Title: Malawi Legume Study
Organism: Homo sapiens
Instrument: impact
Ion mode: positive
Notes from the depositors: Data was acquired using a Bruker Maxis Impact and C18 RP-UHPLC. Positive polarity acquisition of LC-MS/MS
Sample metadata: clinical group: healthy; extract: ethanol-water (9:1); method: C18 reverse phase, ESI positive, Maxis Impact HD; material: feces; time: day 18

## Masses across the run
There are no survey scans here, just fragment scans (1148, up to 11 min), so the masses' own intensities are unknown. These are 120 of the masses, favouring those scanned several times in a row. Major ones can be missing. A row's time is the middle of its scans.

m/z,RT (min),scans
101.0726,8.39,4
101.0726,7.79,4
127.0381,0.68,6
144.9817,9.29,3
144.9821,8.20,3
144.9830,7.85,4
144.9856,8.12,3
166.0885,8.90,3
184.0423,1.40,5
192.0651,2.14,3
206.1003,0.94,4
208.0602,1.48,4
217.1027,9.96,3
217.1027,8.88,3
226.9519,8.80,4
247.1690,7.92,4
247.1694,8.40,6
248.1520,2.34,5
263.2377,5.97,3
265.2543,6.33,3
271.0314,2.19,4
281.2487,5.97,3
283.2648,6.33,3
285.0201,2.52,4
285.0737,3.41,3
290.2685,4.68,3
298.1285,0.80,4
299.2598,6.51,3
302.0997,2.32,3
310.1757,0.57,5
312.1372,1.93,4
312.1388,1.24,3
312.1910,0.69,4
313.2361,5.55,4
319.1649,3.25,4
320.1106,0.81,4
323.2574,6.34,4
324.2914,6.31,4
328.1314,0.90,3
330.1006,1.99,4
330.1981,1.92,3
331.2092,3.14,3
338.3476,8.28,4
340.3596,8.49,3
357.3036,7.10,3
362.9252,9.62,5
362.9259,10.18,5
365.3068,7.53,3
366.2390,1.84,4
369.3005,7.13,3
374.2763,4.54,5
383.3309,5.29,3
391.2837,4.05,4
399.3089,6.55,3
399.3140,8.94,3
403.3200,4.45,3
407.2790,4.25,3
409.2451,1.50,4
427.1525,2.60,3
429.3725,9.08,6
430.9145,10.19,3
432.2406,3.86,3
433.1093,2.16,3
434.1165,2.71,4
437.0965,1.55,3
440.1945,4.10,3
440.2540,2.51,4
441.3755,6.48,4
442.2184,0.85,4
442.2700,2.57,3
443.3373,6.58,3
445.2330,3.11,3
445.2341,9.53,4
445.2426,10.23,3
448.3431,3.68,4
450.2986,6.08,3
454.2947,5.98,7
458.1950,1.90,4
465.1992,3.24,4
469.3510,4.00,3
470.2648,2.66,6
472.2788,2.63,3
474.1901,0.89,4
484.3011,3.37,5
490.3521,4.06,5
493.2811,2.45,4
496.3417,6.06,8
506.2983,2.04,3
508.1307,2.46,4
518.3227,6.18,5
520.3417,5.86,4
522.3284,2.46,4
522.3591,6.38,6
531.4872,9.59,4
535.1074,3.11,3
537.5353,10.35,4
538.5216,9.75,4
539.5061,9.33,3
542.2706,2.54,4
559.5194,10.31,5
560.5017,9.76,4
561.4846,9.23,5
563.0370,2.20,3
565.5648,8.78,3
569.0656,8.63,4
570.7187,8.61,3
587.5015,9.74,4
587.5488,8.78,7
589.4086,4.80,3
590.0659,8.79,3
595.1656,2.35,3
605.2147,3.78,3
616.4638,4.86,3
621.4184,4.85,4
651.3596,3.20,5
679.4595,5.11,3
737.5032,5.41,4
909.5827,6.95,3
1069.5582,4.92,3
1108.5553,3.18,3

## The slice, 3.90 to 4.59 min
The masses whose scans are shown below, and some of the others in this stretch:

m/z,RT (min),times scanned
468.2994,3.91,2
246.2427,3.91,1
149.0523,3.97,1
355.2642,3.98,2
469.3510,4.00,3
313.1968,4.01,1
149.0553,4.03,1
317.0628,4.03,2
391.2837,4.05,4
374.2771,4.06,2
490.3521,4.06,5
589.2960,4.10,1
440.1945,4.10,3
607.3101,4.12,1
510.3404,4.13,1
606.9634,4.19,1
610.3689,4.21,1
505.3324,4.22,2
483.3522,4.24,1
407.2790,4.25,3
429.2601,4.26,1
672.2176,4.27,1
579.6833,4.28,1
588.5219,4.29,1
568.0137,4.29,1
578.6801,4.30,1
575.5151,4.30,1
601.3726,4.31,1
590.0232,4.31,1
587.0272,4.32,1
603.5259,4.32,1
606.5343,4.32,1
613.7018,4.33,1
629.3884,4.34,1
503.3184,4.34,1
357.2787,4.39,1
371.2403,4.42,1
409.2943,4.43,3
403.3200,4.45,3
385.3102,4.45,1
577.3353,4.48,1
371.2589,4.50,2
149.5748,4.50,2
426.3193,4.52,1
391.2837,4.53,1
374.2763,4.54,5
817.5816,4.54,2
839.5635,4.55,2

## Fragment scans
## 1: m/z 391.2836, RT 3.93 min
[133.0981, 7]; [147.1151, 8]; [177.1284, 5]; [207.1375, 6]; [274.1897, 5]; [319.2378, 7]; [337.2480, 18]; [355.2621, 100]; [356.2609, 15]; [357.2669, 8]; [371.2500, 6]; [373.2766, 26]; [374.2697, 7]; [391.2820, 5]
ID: C24H39O4+; most likely C24H38O4 as [M+H]+. No structure assigned. Confidence 0.76. Likely class: Steroids and steroid derivatives.
Peaks: 177.1284 = C12H17O+; 207.1375 = C13H19O2+; 355.2621 = C24H35O2+ (2 H2O lost); 373.2766 = C24H37O3+ (H2O lost); 391.2820 = precursor

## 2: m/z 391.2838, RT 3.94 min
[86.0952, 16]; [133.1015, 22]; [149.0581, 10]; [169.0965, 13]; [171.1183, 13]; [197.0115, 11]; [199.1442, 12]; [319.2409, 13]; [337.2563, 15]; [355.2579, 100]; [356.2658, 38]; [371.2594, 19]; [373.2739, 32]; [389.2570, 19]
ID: Neutral losses: H2O to 373.2739. By mass alone: 133.1015 C10H13+, 86.0952 C5H12N+. Often a marker: 86.0952 (leucine or isoleucine immonium); isomers are possible.

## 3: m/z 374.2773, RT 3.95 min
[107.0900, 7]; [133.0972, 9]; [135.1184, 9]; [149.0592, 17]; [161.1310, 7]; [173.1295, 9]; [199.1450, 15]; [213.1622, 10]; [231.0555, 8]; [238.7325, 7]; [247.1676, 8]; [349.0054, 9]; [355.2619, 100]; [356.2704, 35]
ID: Ranked ion formulas (unconfirmed): C22H36N3O2+ 0.28.

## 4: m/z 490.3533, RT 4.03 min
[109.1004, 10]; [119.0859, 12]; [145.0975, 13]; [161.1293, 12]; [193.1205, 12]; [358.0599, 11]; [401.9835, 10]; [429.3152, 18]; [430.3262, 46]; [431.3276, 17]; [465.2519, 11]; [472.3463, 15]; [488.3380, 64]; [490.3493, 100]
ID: Ion formula probably C29H48NO5+.

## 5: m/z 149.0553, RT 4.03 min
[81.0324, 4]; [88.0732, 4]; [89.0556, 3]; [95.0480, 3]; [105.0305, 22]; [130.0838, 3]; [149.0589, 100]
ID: Ranked ion formulas (unconfirmed): C4H9N2O4+ 0.17.

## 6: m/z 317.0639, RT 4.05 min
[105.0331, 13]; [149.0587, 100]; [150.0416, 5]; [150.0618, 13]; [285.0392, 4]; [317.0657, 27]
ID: Ion formula probably C16H13O7+. A better scan would help confirm this. Confidence 0.84.
Peaks: 105.0331 = C7H5O+; 149.0587 = C9H9O2+; 285.0392 = C15H9O6+ (CH4O lost); 317.0657 = precursor

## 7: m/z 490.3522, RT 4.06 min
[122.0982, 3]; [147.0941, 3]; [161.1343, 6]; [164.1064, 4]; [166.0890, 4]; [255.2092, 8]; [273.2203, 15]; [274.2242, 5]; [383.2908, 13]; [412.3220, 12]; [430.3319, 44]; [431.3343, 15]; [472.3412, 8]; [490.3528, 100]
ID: The ion is C29H48NO5+. A better scan would help confirm this. Confidence 0.93.
Peaks: 164.1064 = C10H14NO+; 255.2092 = C19H27+; 273.2203 = C19H29O+; 412.3220 = C27H42NO2+ (C2H6O3 lost); 430.3319 = C27H44NO3+ (C2H4O2 lost); 472.3412 = C29H46NO4+ (H2O lost); 490.3528 = precursor

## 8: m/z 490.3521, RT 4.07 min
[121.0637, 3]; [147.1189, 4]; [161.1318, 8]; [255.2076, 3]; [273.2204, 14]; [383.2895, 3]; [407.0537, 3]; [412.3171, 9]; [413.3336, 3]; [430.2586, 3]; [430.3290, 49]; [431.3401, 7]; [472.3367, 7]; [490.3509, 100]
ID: C29H48NO5+; most likely C29H47NO5 as [M+H]+. No structure assigned. Confidence 0.89.
Possible structures for C29H47NO5 [M+H]+ (probability): CC(=O)OC1CC(CO)CNC12OC1CC3C4CCC5CC(O)CCC5(C)C4CCC3(C)C1C2C (in silico) 0.15; CC(=O)OC1CCC2(C)C(CCC3C2CCC2(C)C3CC3OC4(NCC(CO)CC4O)C(C)C32)C1 (in silico) 0.03; something else 0.82
Peaks: 121.0637 = C8H9O+; 161.1318 = C12H17+; 273.2204 = C19H29O+; 430.3290 = C27H44NO3+ (C2H4O2 lost); 490.3509 = precursor

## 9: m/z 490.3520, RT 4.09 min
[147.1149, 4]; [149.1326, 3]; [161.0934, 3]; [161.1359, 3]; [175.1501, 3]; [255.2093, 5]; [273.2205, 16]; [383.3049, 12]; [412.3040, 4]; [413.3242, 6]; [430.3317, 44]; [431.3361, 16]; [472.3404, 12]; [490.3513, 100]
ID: Ion formula probably C29H48NO5+. Confidence 0.72.
Peaks: 149.1326 = C11H17+; 255.2093 = C19H27+; 273.2205 = C19H29O+; 412.3040 = C23H42NO5+ (C6H6 lost); 413.3242 = C24H45O5+ (C5H3N lost); 430.3317 = C27H44NO3+ (C2H4O2 lost); 472.3404 = C29H46NO4+ (H2O lost); 490.3513 = precursor

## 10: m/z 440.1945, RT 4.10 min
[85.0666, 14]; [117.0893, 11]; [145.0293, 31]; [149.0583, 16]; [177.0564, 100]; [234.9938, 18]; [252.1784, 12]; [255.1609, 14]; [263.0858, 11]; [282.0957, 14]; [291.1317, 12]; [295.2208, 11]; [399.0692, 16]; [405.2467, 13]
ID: Ion formula probably C21H30NO9+. A better scan would help confirm this. Confidence 0.69.
Peaks: 145.0293 = C9H5O2+; 255.1609 = C14H23O4+; 282.0957 = C13H16NO6+

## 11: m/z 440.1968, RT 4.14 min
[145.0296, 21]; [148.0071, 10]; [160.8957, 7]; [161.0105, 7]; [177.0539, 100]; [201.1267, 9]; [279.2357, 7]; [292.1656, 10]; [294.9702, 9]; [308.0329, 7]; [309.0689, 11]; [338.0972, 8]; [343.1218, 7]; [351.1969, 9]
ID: Ranked ion formulas (unconfirmed): C24H30N3O3S+ 0.12.

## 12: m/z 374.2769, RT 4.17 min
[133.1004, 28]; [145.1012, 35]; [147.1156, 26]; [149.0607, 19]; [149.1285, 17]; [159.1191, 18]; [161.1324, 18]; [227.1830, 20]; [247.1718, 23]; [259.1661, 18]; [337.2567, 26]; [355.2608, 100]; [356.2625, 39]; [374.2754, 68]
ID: By mass alone: 161.1324 C12H17+, 145.1012 C11H13+.

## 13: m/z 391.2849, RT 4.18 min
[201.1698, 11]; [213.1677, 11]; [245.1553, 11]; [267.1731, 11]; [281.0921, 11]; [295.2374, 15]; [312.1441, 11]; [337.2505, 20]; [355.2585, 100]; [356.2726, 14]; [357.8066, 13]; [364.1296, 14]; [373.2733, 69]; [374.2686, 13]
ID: The ion is C24H39O4+.

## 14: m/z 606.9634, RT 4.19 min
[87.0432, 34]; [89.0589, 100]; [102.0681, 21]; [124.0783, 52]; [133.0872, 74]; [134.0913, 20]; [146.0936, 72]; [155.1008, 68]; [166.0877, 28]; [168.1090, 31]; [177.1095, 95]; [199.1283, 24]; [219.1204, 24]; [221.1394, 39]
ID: By mass alone: 89.0589 C4H9O2+, 87.0432 C4H7O2+. Often a marker: 89.0589 (polyethylene glycol unit); isomers are possible.

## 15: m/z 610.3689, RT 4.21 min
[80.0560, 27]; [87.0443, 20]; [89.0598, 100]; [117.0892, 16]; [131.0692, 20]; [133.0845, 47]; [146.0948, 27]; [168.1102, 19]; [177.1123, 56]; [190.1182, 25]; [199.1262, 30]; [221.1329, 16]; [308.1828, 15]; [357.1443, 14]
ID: By mass alone: 89.0598 C4H9O2+, 87.0443 C4H7O2+. Often a marker: 89.0598 (polyethylene glycol unit); isomers are possible.

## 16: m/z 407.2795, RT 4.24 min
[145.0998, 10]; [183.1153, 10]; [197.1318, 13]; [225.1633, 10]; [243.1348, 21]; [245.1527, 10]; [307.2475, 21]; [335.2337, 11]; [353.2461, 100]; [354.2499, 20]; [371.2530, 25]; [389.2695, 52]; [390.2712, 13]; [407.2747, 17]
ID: [M+H]+ of C24H38O5; best candidate, uncertain: 3-alpha-7-beta-12-keto, CC(CCC(=O)O)C1CCC2C3C(O)CC4CC(O)CCC4(C)C3CC(=O)C12C. Confidence 0.55. Likely class: Steroids and steroid derivatives.
Possible structures for C24H38O5 [M+H]+ (probability): 3-alpha-7-beta-12-keto, CC(CCC(=O)O)C1CCC2C3C(O)CC4CC(O)CCC4(C)C3CC(=O)C12C 0.55; 3alpha,12beta-Dihydroxy-11-oxo-5beta-cholan-24-oic Acid, CC(CCC(=O)O)C1CCC2C3CCC4CC(O)CCC4(C)C3C(=O)C(O)C12C 0.05; CC(CCC(=O)O)C1CC(=O)C2C3CCC4CC(O)CCC4(C)C3CC(O)C12C 0.04; something else 0.36
Peaks: 197.1318 = C15H17+; 245.1527 = C16H21O2+; 307.2475 = C16H35O5+; 353.2461 = C24H33O2+ (3 H2O lost); 389.2695 = C24H37O4+ (H2O lost); 407.2747 = precursor

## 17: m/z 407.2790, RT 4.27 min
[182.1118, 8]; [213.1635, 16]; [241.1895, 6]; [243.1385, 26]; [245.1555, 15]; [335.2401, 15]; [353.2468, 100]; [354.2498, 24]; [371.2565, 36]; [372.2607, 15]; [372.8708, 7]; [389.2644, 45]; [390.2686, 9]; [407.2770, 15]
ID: The ion is C24H39O5+. Confidence 1.00.
Peaks: 213.1635 = C16H21+; 245.1555 = C16H21O2+; 353.2468 = C24H33O2+ (3 H2O lost); 371.2565 = C24H35O3+ (2 H2O lost); 407.2770 = precursor

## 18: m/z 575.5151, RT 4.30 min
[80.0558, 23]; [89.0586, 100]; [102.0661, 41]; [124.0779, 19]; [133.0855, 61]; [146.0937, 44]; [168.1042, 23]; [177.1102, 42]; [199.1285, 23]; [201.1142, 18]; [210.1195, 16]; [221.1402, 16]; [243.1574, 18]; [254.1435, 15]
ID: By mass alone: 89.0586 C4H9O2+. Often a marker: 89.0586 (polyethylene glycol unit); isomers are possible.

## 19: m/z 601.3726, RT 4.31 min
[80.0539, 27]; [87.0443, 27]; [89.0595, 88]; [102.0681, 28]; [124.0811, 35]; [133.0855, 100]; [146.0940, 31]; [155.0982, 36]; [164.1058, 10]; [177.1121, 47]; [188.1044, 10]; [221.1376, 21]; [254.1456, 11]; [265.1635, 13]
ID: By mass alone: 89.0595 C4H9O2+, 87.0443 C4H7O2+. Often a marker: 89.0595 (polyethylene glycol unit); isomers are possible.

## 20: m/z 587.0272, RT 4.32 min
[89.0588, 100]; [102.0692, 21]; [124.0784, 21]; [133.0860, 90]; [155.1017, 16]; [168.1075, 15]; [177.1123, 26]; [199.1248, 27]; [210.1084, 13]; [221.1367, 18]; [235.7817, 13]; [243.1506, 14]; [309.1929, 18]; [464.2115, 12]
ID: By mass alone: 89.0588 C4H9O2+. Often a marker: 89.0588 (polyethylene glycol unit); isomers are possible.

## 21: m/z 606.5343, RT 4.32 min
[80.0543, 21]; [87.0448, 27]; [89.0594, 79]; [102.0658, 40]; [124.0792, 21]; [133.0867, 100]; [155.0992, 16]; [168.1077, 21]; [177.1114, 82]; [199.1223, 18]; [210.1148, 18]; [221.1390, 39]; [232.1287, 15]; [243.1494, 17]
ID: By mass alone: 133.0867 C6H13O3+, 89.0594 C4H9O2+, 87.0448 C4H7O2+. Often a marker: 133.0867 (polyethylene glycol unit), 89.0594 (polyethylene glycol unit); isomers are possible.

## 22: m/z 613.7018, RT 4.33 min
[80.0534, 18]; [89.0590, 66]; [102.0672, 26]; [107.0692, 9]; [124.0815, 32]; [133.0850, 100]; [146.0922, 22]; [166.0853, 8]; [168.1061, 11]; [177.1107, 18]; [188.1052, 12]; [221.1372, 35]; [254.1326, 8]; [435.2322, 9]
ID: By mass alone: 107.0692 C4H11O3+, 89.0590 C4H9O2+. Often a marker: 89.0590 (polyethylene glycol unit); isomers are possible.

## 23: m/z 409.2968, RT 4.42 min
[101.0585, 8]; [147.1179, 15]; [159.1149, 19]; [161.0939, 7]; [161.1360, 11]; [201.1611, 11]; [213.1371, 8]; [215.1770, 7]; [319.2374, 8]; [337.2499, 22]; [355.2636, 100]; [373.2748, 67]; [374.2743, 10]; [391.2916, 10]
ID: The ion is C24H41O5+. Confidence 0.98.
Peaks: 101.0585 = C5H9O2+; 147.1179 = C11H15+; 355.2636 = C24H35O2+ (3 H2O lost); 373.2748 = C24H37O3+ (2 H2O lost)

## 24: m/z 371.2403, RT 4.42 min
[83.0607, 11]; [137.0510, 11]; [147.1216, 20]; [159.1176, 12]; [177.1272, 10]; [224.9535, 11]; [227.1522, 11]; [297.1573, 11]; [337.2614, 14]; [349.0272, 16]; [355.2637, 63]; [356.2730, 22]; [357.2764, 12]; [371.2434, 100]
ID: By mass alone: 159.1176 C12H15+, 83.0607 C4H7N2+.

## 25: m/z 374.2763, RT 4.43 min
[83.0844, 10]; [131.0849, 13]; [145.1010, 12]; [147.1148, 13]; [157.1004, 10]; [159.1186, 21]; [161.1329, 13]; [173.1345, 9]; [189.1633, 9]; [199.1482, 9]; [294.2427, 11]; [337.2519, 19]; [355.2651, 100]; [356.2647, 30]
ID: Neutral losses: H2O to 356.2647. By mass alone: 161.1329 C12H17+, 145.1010 C11H13+, 83.0844 C6H11+.

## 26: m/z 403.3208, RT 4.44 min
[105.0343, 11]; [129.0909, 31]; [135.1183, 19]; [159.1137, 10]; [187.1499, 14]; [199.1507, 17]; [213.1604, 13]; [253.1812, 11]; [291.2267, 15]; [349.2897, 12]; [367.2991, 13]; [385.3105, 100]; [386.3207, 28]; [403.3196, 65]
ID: The ion is C26H43O3+. Confidence 0.95.
Possible structures for C26H42O3 [M+H]+ (probability): CC(CCCC(C)(C)O)C1CCC2C(C=CC3=CC(O)CC(O)C3)=CCCC21C 0.07; CC(=O)C12CCCCC1CC1C3CC(C)C4(O)CC(O)CCC4(C)C3CCC12C 0.07; CC(CCCC(C)(C)O)C1CCC2C(=CC=C3CC(O)CCC3=O)CCCC21C 0.04; something else 0.82
Peaks: 105.0343 = C7H5O+; 129.0909 = C7H13O2+; 253.1812 = C15H25O3+; 349.2897 = C26H37+ (3 H2O lost); 367.2991 = C26H39O+ (2 H2O lost); 385.3105 = C26H41O2+ (H2O lost); 403.3196 = precursor

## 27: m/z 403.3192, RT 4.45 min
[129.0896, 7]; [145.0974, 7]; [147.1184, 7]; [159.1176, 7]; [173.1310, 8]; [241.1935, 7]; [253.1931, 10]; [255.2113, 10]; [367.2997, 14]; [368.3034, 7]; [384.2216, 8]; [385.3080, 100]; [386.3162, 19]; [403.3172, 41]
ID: [M+H-2H2O]+ of C26H46O5; a weak lead is CC(CCC(O)CCO)C1CCC2C3C(O)CC4CC(O)CCC4(C)C3CC(O)C12C or something close to it. Confidence 0.63.
Peaks: 159.1176 = C12H15+; 241.1935 = C18H25+; 255.2113 = C19H27+; 367.2997 = C26H39O+ (2 H2O lost); 385.3080 = C26H41O2+ (H2O lost); 403.3172 = precursor

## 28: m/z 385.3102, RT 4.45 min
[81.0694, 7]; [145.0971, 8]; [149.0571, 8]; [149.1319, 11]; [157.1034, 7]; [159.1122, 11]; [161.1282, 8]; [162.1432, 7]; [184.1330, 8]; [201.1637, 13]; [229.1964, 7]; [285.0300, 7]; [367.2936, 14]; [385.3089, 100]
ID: Ion formula probably C26H41O2+. A better scan would help confirm this.

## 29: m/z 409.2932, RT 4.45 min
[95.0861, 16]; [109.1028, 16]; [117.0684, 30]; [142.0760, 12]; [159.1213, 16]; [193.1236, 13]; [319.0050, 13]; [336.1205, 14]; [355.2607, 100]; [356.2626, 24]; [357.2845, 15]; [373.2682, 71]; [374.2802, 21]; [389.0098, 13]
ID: The ion is C24H41O5+.

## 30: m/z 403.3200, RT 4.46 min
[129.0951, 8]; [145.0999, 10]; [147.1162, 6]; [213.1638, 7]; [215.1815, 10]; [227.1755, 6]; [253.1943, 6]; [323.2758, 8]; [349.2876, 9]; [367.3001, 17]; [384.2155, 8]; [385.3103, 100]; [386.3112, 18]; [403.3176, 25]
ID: [M+H-2H2O]+ of C26H46O5; a weak lead is CC(CCC(O)CCO)C1CCC2C3C(O)CC4CC(O)CCC4(C)C3CC(O)C12C or something close to it. Confidence 0.62. Likely class: Steroids and steroid derivatives.
Peaks: 147.1162 = C11H15+; 213.1638 = C16H21+; 323.2758 = C24H35+; 349.2876 = C26H37+ (3 H2O lost); 367.3001 = C26H39O+ (2 H2O lost); 385.3103 = C26H41O2+ (H2O lost); 403.3176 = precursor

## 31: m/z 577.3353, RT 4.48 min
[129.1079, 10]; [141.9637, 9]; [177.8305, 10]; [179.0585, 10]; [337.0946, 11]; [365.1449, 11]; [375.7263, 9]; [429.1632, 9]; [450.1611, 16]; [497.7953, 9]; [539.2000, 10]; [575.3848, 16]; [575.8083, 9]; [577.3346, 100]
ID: The ion is C30H50NaO9+. This ion alone may not settle the call.

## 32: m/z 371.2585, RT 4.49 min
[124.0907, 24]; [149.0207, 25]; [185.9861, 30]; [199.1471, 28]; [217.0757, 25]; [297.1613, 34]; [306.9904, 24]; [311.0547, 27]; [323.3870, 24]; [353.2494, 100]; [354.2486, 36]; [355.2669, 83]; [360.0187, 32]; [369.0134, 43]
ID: Neutral losses: H2O to 353.2494.

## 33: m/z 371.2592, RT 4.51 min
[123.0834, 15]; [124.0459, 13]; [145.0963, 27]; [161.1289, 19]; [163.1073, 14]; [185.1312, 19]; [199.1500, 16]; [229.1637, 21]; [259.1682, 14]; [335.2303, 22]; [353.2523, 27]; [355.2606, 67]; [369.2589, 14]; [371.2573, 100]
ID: Ion formula probably C24H35O3+.

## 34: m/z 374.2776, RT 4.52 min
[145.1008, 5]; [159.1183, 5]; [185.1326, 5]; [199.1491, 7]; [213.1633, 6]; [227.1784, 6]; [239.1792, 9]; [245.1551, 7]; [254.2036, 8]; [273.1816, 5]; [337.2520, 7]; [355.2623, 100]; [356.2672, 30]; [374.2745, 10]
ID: Ranked ion formulas (unconfirmed): C22H36N3O2+ 0.72; C20H37N3NaO2+ 0.10. If right, neutral C22H35N3O2, [M+H]+. If C22H36N3O2+: assigned ions: 245.1551 C16H21O2+, 239.1792 C18H23+, 227.1784 C17H23+, 213.1633 C16H21+, 199.1491 C15H19+, 185.1326 C14H17+, 145.1008 C11H13+.

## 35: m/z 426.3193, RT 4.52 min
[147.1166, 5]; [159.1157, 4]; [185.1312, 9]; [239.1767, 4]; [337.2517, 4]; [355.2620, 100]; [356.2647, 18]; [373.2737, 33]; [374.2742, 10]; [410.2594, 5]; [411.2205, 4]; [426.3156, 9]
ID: [M+NH4]+ of C24H40O5: cholic acid, CC(CCC(=O)O)C1CCC2C3C(O)CC4CC(O)CCC4(C)C3CC(O)C12C, or an isomer much like it. Confidence 0.96.
Possible structures for C24H40O5 [M+NH4]+ (probability): cholic acid, CC(CCC(=O)O)C1CCC2C3C(O)CC4CC(O)CCC4(C)C3CC(O)C12C 0.44; Muricholic acid, CC(CCC(=O)O)C1CCC2C3C(O)C(O)C4CC(O)CCC4(C)C3CCC12C 0.10; CC(CCC(=O)O)C1C(O)CC2C3C(O)CC4CCCCC4(C)C3CC(O)C21C 0.07; CC(CCC(=O)O)C1CC(O)C2C3CCC4CC(O)CCC4(C)C3C(O)CC12C 0.05; 1,3,12-Trihydroxycholan-24-oic acid, CC(CCC(=O)O)C1CCC2C3CCC4CC(O)CC(O)C4(C)C3CC(O)C12C 0.04; something else 0.30
Peaks: 147.1166 = C11H15+; 159.1157 = C12H15+; 185.1312 = C14H17+; 337.2517 = C24H33O+; 355.2620 = C24H35O2+; 373.2737 = C24H37O3+ (2 H2O + NH3 lost)

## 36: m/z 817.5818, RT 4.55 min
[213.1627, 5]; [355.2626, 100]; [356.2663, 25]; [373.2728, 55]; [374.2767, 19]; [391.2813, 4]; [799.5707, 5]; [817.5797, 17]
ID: Elutes with scan 35, and together they fit one molecule, C24H40O5, as [M+NH4]+ there and [2M+H]+ here. That would make the ion C48H81O10+.
Peaks: 213.1627 = C16H21+; 355.2626 = C24H35O2+; 373.2728 = C24H37O3+; 391.2813 = C24H39O4+; 799.5707 = C48H79O9+ (H2O lost); 817.5797 = precursor

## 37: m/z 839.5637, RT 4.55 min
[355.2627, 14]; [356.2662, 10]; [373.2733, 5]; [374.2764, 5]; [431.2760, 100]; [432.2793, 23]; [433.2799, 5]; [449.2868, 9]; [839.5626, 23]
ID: Comes out with scan 35, and the two masses fit one molecule, C24H40O5, as [M+NH4]+ there and [2M+Na]+ here. That would make the ion C48H80NaO10+.

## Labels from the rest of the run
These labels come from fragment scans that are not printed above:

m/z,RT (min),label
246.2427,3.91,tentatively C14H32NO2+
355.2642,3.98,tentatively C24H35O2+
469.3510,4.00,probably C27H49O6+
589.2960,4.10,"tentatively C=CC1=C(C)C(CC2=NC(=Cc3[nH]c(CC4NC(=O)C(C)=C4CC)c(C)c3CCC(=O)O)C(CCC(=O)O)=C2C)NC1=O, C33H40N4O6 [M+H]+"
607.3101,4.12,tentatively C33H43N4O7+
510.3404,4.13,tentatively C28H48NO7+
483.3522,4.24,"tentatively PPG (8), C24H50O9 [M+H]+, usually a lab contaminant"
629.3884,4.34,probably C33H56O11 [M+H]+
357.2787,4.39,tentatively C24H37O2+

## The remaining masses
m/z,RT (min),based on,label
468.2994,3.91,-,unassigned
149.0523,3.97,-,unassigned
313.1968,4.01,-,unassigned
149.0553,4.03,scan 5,unassigned
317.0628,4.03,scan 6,tentatively C16H13O7+
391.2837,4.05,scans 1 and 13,probably C24H38O4 [M+H]+
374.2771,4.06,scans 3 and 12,unassigned
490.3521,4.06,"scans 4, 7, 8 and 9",probably C29H47NO5 [M+H]+
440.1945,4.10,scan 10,tentatively C21H30NO9+
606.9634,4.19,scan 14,unassigned
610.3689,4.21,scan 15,unassigned
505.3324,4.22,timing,"probably [M+Na]+ of the molecule that gives 483.3522 (tentatively PPG (8)), usually a lab contaminant"
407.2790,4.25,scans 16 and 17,"tentatively 3-alpha-7-beta-12-keto, C24H38O5 [M+H]+"
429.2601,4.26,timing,probably [M+Na]+ of the molecule that gives 407.2790 (tentatively 3-alpha-7-beta-12-keto)
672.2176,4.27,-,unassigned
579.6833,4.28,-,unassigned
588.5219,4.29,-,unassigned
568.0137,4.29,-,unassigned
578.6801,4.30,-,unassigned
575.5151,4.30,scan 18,unassigned
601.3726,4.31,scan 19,unassigned
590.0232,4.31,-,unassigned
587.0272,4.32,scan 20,unassigned
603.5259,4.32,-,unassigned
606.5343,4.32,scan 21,unassigned
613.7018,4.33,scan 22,unassigned
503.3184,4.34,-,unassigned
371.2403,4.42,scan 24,unassigned
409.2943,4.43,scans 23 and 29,C24H41O5+
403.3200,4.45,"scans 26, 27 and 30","tentatively CC(CCC(O)CCO)C1CCC2C3C(O)CC4CC(O)CCC4(C)C3CC(O)C12C or an isomer, C26H46O5 [M+H-2H2O]+"
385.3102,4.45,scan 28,tentatively C26H41O2+
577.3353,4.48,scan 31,probably C30H50NaO9+
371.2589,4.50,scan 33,tentatively C24H35O3+
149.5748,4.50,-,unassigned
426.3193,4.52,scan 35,"cholic acid or an isomer, C24H40O5 [M+NH4]+"
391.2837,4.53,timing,probably [M+H-H2O]+ of the molecule that gives 426.3193 (cholic acid or an isomer)
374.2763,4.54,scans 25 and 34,unassigned
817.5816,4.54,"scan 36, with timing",probably [2M+H]+ of the molecule that gives 426.3193 (cholic acid or an isomer)
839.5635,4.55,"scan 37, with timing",probably [2M+Na]+ of the molecule that gives 426.3193 (cholic acid or an isomer)

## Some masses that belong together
- At 4.24 min, 2 masses probably come from one molecule, tentatively PPG (8) (C24H50O9), usually a lab contaminant: 483.3522 [M+H]+ and 505.3324 [M+Na]+.
- At 4.25 min, 2 masses probably come from one molecule, tentatively 3-alpha-7-beta-12-keto (C24H38O5): 407.2790 [M+H]+ and 429.2601 [M+Na]+.
- At 4.52 min, 4 masses probably come from one molecule, cholic acid or an isomer (C24H40O5): 426.3193 [M+NH4]+, 391.2837 [M+H-H2O]+, 817.5816 [2M+H]+ and 839.5635 [2M+Na]+.